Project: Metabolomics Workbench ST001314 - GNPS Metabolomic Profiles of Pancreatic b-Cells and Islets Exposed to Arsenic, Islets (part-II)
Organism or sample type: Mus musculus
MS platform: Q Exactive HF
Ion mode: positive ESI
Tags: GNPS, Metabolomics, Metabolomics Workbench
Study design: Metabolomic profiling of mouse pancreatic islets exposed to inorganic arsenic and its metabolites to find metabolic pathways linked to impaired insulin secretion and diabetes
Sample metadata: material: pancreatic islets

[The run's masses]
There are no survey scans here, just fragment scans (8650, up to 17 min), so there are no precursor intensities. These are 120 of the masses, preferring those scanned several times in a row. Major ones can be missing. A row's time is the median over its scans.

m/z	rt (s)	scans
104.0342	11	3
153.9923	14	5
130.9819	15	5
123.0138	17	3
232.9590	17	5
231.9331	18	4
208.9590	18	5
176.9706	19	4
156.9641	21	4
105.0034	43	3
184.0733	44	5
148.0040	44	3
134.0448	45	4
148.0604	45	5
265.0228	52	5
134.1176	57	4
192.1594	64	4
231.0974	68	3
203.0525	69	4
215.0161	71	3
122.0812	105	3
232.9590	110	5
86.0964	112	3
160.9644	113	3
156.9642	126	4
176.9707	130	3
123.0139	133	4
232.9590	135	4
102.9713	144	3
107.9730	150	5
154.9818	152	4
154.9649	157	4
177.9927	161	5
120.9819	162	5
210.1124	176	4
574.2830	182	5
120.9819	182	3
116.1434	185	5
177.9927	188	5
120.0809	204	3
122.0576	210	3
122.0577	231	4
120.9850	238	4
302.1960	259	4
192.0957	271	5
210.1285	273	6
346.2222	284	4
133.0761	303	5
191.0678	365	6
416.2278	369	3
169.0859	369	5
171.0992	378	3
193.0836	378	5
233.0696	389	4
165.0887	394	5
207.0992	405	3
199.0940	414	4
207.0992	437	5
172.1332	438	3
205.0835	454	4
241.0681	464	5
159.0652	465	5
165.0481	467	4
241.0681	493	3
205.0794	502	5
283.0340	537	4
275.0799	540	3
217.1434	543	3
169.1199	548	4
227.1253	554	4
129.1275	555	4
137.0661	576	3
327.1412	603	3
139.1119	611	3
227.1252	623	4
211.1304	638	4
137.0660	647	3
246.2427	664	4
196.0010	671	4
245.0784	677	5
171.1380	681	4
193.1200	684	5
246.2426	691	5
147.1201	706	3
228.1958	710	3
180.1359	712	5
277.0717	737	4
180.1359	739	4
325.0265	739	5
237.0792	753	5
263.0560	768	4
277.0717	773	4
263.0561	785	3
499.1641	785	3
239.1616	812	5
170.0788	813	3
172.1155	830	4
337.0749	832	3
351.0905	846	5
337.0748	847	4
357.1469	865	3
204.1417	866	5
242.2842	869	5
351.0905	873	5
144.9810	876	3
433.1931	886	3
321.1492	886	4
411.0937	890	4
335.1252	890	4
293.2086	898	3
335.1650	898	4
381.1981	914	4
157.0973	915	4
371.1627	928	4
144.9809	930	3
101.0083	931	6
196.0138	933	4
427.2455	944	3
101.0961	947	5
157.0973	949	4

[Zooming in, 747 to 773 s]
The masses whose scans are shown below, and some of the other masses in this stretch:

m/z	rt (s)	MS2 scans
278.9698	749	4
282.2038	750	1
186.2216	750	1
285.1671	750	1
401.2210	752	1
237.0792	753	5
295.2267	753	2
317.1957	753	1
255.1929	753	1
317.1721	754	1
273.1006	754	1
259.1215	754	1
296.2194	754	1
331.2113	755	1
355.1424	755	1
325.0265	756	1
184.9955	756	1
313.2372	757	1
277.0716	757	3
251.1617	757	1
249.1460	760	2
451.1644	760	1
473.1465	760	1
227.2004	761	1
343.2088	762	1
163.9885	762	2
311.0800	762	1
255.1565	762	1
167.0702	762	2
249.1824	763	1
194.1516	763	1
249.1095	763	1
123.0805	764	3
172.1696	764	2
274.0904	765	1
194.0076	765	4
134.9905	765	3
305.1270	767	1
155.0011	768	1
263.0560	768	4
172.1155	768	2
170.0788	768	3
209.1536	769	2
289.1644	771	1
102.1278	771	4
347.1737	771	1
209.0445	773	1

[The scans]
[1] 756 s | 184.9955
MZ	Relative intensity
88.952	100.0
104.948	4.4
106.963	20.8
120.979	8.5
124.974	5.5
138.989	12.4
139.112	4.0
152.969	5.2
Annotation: Likely inorganic or metal-containing ion. (p = 0.80)

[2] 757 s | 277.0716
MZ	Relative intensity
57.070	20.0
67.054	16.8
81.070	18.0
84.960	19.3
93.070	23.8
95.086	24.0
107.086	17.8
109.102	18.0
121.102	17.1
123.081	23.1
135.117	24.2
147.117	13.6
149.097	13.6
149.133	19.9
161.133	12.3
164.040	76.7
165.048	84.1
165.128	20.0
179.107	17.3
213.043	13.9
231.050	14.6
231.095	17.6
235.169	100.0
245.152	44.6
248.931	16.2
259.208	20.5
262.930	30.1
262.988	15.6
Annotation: No confident formula. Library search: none.

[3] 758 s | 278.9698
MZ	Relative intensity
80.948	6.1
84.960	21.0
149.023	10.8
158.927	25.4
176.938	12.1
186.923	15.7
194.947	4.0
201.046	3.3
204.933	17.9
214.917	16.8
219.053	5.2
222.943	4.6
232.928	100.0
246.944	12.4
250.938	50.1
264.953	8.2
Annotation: Likely inorganic or metal-containing ion. (p = 0.80)

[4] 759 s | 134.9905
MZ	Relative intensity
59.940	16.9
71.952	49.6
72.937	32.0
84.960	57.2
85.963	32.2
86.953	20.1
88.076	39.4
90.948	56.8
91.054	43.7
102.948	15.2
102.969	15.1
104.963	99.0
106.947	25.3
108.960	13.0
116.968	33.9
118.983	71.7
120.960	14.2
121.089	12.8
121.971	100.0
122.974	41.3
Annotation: Likely inorganic or metal-containing ion. (p = 0.80)

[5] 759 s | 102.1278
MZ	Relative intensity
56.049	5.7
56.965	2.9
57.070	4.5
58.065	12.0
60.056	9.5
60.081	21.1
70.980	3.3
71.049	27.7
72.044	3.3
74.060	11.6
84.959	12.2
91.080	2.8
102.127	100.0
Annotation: Ion formula C6H16N+; adduct and structure open.

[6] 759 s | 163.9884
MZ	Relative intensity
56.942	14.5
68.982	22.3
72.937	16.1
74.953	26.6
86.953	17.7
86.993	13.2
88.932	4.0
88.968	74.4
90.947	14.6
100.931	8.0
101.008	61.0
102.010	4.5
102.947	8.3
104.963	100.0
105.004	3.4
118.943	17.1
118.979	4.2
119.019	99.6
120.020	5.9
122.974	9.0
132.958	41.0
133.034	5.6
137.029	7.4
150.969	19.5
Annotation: Likely inorganic or metal-containing ion. (p = 0.80)

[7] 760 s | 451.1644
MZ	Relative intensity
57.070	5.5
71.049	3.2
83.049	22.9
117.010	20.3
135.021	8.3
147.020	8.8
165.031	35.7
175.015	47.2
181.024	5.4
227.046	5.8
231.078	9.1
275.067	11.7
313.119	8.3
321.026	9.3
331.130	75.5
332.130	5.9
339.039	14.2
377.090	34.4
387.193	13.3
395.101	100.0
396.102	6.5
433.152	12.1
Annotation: Mass differences fit C4H8 to 395.101. No confident formula. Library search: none.

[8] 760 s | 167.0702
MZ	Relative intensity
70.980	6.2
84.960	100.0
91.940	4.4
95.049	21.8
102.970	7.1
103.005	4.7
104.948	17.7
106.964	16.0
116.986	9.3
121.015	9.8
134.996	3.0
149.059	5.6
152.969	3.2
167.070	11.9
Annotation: Tentative composition C9H11O3+. May be an in-source fragment. Much of the strong signal is not assigned to this ion.

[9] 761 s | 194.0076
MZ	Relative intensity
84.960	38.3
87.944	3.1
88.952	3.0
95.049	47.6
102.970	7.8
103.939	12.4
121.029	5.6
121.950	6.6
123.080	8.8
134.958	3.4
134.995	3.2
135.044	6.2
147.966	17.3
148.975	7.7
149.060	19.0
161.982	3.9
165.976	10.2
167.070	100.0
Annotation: Likely inorganic or metal-containing ion. (p = 0.80)

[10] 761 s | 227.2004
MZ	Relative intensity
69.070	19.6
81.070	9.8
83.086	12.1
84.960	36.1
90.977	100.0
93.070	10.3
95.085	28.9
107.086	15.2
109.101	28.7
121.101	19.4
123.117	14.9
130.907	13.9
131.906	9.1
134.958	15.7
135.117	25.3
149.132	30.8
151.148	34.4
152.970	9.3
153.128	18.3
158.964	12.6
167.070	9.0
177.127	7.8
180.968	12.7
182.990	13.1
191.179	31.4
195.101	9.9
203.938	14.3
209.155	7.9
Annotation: C14H27O2+; most likely C14H26O2 as [M+H]+. No structure assigned. (p = 0.93).
Peak assignments:
  69.070: C5H9+
  81.070: C6H9+
  83.086: C6H11+
  93.070: C7H9+
  95.085: C7H11+
  107.086: C8H11+
  109.101: C8H13+
  121.101: C9H13+
  123.117: C9H15+
  149.132: C11H17+
  151.148: C11H19+ (C3H8O2 lost)
  153.128: C10H17O+ (C4H10O lost)
  191.179: C14H23+ (2 H2O lost)

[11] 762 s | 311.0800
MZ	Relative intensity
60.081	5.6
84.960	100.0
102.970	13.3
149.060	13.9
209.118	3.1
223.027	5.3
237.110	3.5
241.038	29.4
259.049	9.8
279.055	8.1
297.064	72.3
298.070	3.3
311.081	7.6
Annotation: Probably not a sample metabolite as such: calcium adduct ion, CaC13H19O6+. (p = 0.69)

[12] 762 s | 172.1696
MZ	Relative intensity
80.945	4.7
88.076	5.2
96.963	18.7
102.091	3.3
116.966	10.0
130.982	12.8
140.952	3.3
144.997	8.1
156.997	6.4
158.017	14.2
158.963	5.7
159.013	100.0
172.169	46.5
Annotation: Ion formula C10H22NO+; adduct and structure open. This scan alone may not settle the call. Much of the strong signal is not assigned to this ion.

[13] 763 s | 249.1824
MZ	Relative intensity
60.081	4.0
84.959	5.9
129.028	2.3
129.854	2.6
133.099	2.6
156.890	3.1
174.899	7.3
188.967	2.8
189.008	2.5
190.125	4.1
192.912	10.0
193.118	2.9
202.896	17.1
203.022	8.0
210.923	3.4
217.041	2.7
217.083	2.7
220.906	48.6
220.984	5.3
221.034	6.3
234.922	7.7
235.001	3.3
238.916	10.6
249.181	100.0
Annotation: Elutes with scan 10, and together they fit one molecule, C14H26O2, as [M+H]+ there and [M+Na]+ here. That would make the ion C14H26NaO2+.

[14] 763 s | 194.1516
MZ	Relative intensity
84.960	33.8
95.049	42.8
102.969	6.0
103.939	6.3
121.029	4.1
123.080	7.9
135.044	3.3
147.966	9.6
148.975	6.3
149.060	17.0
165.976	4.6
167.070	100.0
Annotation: Ion formula C10H21NNaO+; adduct and structure open. This ion alone may not settle the call. Much of the strong signal is not assigned to this ion.

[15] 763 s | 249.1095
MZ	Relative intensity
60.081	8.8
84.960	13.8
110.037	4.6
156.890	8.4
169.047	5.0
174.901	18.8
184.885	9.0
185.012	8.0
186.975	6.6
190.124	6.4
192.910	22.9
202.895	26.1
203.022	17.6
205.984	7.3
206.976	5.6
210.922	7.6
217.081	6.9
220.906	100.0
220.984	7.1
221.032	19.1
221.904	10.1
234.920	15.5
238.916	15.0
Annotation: Tentative composition C12H18NaO4+. This spectrum alone may not be enough to confirm it.

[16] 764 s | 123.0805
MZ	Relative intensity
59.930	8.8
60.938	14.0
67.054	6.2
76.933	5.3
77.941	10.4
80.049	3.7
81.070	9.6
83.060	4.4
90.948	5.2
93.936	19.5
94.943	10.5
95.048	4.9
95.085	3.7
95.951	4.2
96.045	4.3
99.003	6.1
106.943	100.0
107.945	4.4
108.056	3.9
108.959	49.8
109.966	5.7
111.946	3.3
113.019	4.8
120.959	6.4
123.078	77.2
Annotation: C8H11O+; most likely C8H10O as [M+H]+. No structure assigned.

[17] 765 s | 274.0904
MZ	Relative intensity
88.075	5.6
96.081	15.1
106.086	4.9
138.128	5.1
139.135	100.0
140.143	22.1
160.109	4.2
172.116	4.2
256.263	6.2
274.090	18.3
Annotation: No confident formula. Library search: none.

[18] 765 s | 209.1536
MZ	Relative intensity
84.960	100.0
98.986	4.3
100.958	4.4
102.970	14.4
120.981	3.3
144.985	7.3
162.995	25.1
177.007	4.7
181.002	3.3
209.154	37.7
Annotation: Tentative composition C13H21O2+. This spectrum alone may not be enough to confirm it. Much of the strong signal is not assigned to this ion.

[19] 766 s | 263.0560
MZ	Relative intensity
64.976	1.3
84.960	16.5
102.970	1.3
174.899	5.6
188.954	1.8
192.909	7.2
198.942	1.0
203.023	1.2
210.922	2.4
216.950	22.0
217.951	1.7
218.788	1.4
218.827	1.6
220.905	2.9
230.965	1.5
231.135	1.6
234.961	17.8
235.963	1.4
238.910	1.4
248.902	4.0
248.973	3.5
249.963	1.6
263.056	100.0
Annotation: Likely inorganic or metal-containing ion. (p = 0.80)

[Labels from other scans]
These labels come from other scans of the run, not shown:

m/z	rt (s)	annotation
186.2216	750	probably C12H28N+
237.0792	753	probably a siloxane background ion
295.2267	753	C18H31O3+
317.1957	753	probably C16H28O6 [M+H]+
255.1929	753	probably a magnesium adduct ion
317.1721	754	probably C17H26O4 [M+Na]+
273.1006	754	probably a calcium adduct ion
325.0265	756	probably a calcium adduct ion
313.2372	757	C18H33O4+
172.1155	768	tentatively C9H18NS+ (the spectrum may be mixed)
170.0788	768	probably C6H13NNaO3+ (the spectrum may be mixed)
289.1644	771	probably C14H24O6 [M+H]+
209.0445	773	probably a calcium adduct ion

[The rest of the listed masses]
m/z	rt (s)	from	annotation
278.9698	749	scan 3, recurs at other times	probably an inorganic or metal-containing ion (perhaps background, or a peak's tail)
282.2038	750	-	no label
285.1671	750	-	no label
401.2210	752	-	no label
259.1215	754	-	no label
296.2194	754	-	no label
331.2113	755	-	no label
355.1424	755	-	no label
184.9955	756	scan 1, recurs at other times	probably an inorganic or metal-containing ion (perhaps background, or a peak's tail)
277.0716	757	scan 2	no label
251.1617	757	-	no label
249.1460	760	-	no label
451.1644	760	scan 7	no label
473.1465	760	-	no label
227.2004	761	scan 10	probably C14H26O2 [M+H]+
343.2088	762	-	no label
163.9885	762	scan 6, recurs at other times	probably an inorganic or metal-containing ion (perhaps background, or a peak's tail)
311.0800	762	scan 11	probably a calcium adduct ion
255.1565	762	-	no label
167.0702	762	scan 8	tentatively C9H11O3+ (the spectrum may be mixed)
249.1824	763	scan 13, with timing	probably [M+Na]+ of the molecule that gives 227.2004 (C14H26O2)
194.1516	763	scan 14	probably C10H21NNaO+ (the spectrum may be mixed)
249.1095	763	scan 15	tentatively C12H18NaO4+
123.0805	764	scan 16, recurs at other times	probably C8H10O [M+H]+ (perhaps background, or a peak's tail)
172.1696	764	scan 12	probably C10H22NO+ (the spectrum may be mixed)
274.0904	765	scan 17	no label
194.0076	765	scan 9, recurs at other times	probably an inorganic or metal-containing ion (perhaps background, or a peak's tail)
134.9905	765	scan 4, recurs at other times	probably an inorganic or metal-containing ion (perhaps background, or a peak's tail)
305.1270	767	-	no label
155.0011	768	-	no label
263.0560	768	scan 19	probably an inorganic or metal-containing ion
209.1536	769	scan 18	tentatively C13H21O2+ (the spectrum may be mixed)
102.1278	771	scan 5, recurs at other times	probably C6H16N+ (perhaps background, or a peak's tail)
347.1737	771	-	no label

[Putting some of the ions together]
- At 761 s, 2 masses probably come from one molecule, C14H26O2: 227.2004 [M+H]+ and 249.1824 [M+Na]+.